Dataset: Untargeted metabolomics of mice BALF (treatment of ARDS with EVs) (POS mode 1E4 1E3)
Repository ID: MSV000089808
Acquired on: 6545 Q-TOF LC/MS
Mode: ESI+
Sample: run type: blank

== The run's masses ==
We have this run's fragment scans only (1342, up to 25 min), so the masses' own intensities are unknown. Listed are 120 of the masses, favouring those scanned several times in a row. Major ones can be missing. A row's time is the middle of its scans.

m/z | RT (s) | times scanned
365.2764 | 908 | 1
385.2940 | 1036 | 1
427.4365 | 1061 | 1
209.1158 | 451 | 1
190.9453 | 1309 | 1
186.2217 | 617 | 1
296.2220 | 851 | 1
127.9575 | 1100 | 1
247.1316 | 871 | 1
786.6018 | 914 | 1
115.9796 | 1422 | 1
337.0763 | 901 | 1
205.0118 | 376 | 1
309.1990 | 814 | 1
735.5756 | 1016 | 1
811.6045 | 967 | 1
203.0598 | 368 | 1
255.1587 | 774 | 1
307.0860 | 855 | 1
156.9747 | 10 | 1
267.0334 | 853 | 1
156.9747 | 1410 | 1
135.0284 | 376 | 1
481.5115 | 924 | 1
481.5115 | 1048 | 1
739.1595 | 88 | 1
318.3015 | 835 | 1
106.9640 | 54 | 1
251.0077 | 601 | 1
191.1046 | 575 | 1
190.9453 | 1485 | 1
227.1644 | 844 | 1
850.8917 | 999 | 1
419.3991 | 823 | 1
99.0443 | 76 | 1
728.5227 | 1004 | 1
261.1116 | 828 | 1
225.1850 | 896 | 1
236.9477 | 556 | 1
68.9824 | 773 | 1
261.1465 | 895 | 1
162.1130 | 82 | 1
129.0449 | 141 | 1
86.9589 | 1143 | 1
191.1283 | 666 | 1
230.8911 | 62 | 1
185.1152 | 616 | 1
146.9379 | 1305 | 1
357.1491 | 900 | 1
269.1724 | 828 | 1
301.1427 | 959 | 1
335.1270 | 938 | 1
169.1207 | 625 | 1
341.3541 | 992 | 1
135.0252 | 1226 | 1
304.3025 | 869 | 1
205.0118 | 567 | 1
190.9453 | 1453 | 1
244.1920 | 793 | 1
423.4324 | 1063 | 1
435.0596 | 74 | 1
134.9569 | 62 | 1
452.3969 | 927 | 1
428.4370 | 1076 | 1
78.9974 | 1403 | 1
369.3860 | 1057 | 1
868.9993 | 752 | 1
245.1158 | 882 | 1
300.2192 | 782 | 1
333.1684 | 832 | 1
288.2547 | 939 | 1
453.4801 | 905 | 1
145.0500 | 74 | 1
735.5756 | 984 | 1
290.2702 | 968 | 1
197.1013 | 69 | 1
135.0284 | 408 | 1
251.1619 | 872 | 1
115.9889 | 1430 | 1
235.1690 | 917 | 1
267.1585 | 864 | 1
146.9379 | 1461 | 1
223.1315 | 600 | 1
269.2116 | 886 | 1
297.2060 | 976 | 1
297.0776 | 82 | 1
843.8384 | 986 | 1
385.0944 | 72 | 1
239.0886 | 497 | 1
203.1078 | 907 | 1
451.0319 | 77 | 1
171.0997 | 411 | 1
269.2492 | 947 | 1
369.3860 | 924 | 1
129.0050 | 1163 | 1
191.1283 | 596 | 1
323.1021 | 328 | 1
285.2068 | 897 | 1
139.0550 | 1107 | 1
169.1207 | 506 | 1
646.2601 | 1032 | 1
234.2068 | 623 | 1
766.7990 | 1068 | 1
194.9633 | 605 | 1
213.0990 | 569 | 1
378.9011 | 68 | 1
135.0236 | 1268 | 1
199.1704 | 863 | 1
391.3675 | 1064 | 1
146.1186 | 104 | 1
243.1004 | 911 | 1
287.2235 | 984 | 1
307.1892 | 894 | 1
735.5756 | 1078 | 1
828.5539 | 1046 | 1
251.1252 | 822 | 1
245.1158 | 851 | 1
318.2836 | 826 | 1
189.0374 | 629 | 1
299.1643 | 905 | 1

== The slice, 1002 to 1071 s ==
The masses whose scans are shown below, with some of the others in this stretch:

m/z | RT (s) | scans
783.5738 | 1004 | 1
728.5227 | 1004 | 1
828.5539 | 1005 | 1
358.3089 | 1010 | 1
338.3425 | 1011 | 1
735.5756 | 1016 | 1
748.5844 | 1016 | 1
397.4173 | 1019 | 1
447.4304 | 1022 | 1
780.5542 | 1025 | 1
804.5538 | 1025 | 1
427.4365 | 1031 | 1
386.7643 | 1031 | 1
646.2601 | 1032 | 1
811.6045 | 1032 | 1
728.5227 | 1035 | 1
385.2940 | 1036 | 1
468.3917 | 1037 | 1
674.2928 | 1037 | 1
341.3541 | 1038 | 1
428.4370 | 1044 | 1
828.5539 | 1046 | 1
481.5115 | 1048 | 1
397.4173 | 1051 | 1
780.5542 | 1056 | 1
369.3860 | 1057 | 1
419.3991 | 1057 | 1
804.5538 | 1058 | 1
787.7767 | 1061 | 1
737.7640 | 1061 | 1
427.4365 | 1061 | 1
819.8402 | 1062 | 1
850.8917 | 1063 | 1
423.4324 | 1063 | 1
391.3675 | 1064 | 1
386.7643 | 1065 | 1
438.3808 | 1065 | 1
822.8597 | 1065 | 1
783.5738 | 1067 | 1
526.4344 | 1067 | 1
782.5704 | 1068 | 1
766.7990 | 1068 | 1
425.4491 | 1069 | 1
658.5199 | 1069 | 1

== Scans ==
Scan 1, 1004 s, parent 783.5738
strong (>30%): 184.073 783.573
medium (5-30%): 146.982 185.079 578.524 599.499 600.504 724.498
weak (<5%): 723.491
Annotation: Tentative composition C42H82NNaO8P+. The selected precursor is its M+1 isotope peak.

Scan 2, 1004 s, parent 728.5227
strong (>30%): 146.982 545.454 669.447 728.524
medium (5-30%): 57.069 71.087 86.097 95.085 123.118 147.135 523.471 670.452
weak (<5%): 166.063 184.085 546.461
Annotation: C38H76NNaO8P+; most likely C38H76NO8P as [M+Na]+. No structure assigned. Likely class: Glycerophospholipids.
Peaks: m/z 728.524 precursor | m/z 669.447 C35H67NaO8P+ (C3H9N lost) | m/z 146.982 C2H5NaO4P+ | m/z 123.118 C9H15+ | m/z 86.097 C5H12N+ | m/z 71.087 C5H11+ | m/z 57.069 C4H9+

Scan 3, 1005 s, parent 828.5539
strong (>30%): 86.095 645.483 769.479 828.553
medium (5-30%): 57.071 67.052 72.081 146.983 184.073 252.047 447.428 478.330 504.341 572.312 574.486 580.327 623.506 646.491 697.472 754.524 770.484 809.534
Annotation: Tentative composition C46H80NNaO8P+. Likely class: Glycerophospholipids.
Peaks: m/z 828.553 precursor | m/z 769.479 C43H71NaO8P+ (C3H9N lost) | m/z 572.312 C30H48NNaO6P+ | m/z 146.983 C2H5NaO4P+ | m/z 86.095 C5H12N+ | m/z 72.081 C4H10N+ | m/z 57.071 C4H9+

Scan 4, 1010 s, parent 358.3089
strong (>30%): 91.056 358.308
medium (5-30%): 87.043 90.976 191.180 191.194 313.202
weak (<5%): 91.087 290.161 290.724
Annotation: Tentative composition C22H41NNaO+. Another ion of the same compound would help confirm this.

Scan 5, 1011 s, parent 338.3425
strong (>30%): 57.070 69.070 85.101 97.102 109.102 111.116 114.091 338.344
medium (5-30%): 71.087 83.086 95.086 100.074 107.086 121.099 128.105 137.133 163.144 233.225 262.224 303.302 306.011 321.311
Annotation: Tentatively the lipid FA 22:1 amide (C22H43NO, [M+H]+).
Peaks: m/z 338.344 precursor | m/z 303.302 C22H39+ (H2O + NH3 lost) | m/z 137.133 C10H17+ | m/z 114.091 C6H12NO+ | m/z 111.116 C8H15+ | m/z 109.102 C8H13+ | m/z 107.086 C8H11+ | m/z 100.074 C5H10NO+ | m/z 97.102 C7H13+ | m/z 95.086 C7H11+ | m/z 85.101 C6H13+ | m/z 83.086 C6H11+ | m/z 71.087 C5H11+ | m/z 69.070 C5H9+ | m/z 57.070 C4H9+

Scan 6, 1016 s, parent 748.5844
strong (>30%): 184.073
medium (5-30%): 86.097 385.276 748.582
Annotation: Level 3: PC 33:0 | C41H82NO8P | [M+H]+.
Peaks: m/z 748.582 precursor | m/z 184.073 C5H15NO4P+ | m/z 86.097 C5H12N+

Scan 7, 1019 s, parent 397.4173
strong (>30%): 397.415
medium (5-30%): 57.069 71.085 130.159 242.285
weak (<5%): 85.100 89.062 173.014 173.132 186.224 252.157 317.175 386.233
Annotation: C25H53N2O+; most likely C25H52N2O as [M+H]+. No structure assigned. Likely class: Organic carbonic acids and derivatives.
Peaks: m/z 397.415 precursor | m/z 242.285 C16H36N+ | m/z 130.159 C8H20N+ | m/z 85.100 C6H13+ | m/z 71.085 C5H11+ | m/z 57.069 C4H9+
Ranked candidates for C25H52N2O [M+H]+: CCCCCCCCCCCCCCCCNC(=O)NCCCCCCCC (in silico): 0.21 | 1,1,3-tris(2-ethylhexyl)urea, CCCCC(CC)CNC(=O)N(CC(CC)CCCC)CC(CC)CCCC: 0.04 | something else: 0.75

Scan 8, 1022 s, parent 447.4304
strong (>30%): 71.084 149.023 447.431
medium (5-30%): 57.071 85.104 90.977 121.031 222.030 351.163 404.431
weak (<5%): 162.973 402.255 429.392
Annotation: Ion formula C27H56N2NaO+; adduct and structure open. Another ion of the same compound would help confirm this.

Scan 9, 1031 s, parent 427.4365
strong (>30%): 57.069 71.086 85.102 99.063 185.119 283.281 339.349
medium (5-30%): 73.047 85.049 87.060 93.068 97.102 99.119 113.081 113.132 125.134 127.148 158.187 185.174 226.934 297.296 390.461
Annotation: Formula: undetermined. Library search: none.

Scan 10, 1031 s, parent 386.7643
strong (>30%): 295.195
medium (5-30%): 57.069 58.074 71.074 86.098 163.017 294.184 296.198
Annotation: Formula: undetermined. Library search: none.

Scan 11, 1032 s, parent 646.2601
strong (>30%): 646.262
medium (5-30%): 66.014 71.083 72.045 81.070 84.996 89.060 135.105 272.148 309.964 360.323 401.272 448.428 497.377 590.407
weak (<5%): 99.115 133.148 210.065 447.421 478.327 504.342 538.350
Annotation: Formula: undetermined. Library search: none.

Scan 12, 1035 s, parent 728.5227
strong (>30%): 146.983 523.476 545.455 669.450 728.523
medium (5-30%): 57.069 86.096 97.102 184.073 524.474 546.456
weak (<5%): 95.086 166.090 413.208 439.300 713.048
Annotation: C38H76NNaO8P+; most likely C38H76NO8P as [M+Na]+. No structure assigned. Likely class: Glycerophospholipids.
Peaks: m/z 728.523 precursor | m/z 669.450 C35H67NaO8P+ (C3H9N lost) | m/z 523.476 C33H63O4+ | m/z 413.208 C19H35NaO6P+ | m/z 97.102 C7H13+ | m/z 95.086 C7H11+ | m/z 86.096 C5H12N+ | m/z 57.069 C4H9+

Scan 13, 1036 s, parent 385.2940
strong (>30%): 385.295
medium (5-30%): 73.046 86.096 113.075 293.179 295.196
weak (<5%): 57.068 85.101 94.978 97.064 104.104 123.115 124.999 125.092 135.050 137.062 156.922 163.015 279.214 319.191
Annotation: Formula: undetermined. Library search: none.

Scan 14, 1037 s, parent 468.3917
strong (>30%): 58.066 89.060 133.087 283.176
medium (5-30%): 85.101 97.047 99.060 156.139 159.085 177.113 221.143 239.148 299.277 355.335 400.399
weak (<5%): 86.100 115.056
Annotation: Ion formula C24H54NO7+; adduct and structure open. Likely class: Organooxygen compounds.
Peaks: m/z 283.176 C12H27O7+ | m/z 239.148 C10H23O6+ | m/z 156.139 C9H18NO+ | m/z 85.101 C6H13+

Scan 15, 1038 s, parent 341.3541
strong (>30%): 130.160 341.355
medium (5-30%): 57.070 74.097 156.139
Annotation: C21H45N2O+; most likely C21H44N2O as [M+H]+. No structure assigned. Likely class: Organic carbonic acids and derivatives.
Peaks: m/z 341.355 precursor | m/z 156.139 C9H18NO+ | m/z 130.160 C8H20N+ | m/z 74.097 C4H12N+ | m/z 57.070 C4H9+
Ranked candidates for C21H44N2O [M+H]+: 1,1-dibutyl-3-dodecylurea, CCCCCCCCCCCCNC(=O)N(CCCC)CCCC: 0.48 | something else: 0.52

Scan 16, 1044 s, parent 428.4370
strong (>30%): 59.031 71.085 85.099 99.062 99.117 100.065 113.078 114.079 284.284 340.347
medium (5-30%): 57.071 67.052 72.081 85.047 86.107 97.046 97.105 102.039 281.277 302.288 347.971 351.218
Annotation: Formula: undetermined. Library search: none.

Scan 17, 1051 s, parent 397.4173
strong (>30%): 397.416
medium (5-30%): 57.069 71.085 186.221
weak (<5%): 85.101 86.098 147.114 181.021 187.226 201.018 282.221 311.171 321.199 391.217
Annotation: Tentative formulas, best first: C25H53N2O+ 0.24. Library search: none.

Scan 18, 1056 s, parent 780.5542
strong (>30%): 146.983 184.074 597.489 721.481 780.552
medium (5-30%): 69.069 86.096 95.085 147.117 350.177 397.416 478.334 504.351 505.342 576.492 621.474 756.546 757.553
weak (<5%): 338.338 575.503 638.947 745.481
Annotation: Probably PC 36:5, C44H78NO8P, as [M+H]+.
Peaks: m/z 780.552 precursor | m/z 721.481 C41H70O8P+ (C3H9N lost) | m/z 575.503 C37H67O4+ | m/z 505.342 C30H50O4P+ | m/z 350.177 C22H24NO3+ | m/z 147.117 C11H15+ | m/z 146.983 C4H4O4P+ | m/z 95.085 C7H11+ | m/z 86.096 C5H12N+ | m/z 69.069 C5H9+

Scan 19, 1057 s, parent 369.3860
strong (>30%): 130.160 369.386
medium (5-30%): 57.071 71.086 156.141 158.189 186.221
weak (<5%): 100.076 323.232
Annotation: C23H49N2O+; most likely C23H48N2O as [M+H]+. No structure assigned.
Peaks: m/z 369.386 precursor | m/z 186.221 C12H28N+ | m/z 158.189 C10H24N+ | m/z 130.160 C8H20N+ | m/z 100.076 C5H10NO+ | m/z 71.086 C5H11+ | m/z 57.071 C4H9+
Ranked candidates for C23H48N2O [M+H]+: CCCCCCCCCCCCCCNC(=O)N(CCCC)CCCC (in silico): 0.14 | something else: 0.86

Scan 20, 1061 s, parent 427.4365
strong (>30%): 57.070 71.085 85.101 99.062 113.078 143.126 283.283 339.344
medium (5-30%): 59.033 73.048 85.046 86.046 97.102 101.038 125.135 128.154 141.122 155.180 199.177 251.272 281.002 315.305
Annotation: Formula: undetermined. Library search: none.

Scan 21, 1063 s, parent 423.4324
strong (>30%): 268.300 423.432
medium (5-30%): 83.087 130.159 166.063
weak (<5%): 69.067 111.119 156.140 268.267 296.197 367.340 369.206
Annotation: C27H55N2O+; most likely C27H54N2O as [M+H]+. No structure assigned. A better scan would help confirm this.
Peaks: m/z 423.432 precursor | m/z 268.300 C18H38N+ | m/z 130.159 C8H20N+
Ranked candidates for C27H54N2O [M+H]+: CCCCCCCCC=CCCCCCCCCNC(=O)NCCCCCCCC (in silico): 0.19 | something else: 0.81

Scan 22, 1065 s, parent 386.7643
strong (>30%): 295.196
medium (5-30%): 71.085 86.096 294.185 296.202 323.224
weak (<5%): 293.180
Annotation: Formula: undetermined. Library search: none.

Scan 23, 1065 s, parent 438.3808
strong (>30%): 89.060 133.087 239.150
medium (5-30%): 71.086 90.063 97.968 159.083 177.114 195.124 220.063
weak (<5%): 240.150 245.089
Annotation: C23H52NO6+; most likely C23H48O6 as [M+NH4]+. No structure assigned. Likely class: Organooxygen compounds.
Peaks: m/z 239.150 C10H23O6+ | m/z 195.124 C8H19O5+ | m/z 71.086 C5H11+
Ranked candidates for C23H48O6 [M+NH4]+: 2-[2-[2-[2-(2-tridecoxyethoxy)ethoxy]ethoxy]ethoxy]ethanol, CCCCCCCCCCCCCOCCOCCOCCOCCOCCO: 0.13 | CCCCCCCCCCCC(C)OCCOCCOCCOCCOCCO (in silico): 0.08 | CCCCCCCC(CCCCC)OCCOCCOCCOCCOCCO: 0.03 | something else: 0.76

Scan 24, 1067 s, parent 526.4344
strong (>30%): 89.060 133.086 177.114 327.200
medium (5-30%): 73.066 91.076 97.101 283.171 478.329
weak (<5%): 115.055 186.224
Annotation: Ion formula C27H60NO8+; adduct and structure open. Likely class: Organooxygen compounds.
Peaks: m/z 327.200 C14H31O8+ | m/z 115.055 C9H7+ | m/z 97.101 C7H13+ | m/z 91.076 C4H11O2+ | m/z 73.066 C4H9O+

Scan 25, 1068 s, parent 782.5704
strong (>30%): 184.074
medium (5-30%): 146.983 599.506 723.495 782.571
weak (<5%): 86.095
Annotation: Ion formula C42H82NNaO8P+; adduct and structure open. Likely class: Glycerophospholipids.
Peaks: m/z 782.571 precursor | m/z 723.495 C39H73NaO8P+ (C3H9N lost) | m/z 86.095 C5H12N+

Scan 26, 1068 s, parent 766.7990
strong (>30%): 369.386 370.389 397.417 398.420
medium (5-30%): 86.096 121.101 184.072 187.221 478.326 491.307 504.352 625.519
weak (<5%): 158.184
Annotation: Formula: undetermined. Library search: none.

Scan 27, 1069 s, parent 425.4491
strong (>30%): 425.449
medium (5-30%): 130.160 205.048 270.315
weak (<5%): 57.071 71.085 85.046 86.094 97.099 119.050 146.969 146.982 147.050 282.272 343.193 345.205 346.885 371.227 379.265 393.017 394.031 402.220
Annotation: Tentative composition C27H57N2O+. A better scan would help confirm this.

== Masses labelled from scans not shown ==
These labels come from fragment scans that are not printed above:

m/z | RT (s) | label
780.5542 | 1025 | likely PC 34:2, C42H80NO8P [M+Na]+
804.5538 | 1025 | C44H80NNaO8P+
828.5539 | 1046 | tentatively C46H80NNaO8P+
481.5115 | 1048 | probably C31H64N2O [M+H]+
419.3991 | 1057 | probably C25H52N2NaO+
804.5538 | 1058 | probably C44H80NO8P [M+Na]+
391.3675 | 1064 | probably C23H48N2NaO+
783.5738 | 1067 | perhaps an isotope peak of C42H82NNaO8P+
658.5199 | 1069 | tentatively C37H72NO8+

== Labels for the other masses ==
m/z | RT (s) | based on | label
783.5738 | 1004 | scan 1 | perhaps an isotope peak of C42H82NNaO8P+
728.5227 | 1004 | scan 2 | probably C38H76NO8P [M+Na]+
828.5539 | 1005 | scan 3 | tentatively C46H80NNaO8P+
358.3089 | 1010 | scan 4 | tentatively C22H41NNaO+
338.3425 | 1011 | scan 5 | tentatively FA 22:1 amide, C22H43NO [M+H]+, usually a lab contaminant
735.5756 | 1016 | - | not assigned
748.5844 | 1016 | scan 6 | PC 33:0, C41H82NO8P [M+H]+
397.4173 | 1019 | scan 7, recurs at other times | probably C25H52N2O [M+H]+ (perhaps background, or a peak's tail)
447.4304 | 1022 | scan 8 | probably C27H56N2NaO+
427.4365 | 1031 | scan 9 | not assigned
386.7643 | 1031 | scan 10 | not assigned
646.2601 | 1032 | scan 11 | not assigned
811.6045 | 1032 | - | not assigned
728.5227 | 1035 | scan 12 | probably C38H76NO8P [M+Na]+
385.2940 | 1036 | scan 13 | not assigned
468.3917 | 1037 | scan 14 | C24H54NO7+
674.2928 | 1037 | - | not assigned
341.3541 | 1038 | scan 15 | probably C21H44N2O [M+H]+
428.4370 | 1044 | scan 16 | not assigned
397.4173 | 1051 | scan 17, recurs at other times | not assigned (perhaps background, or a peak's tail)
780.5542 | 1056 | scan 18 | likely PC 36:5, C44H78NO8P [M+H]+
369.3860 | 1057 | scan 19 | probably C23H48N2O [M+H]+
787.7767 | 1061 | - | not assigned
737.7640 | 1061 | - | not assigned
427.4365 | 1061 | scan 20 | not assigned
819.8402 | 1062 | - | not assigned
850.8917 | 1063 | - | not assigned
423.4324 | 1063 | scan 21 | probably C27H54N2O [M+H]+
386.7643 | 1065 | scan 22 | not assigned
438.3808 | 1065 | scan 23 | probably C23H48O6 [M+NH4]+
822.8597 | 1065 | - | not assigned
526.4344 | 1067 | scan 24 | C27H60NO8+
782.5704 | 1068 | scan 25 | C42H82NNaO8P+
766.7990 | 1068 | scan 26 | not assigned
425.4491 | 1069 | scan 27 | tentatively C27H57N2O+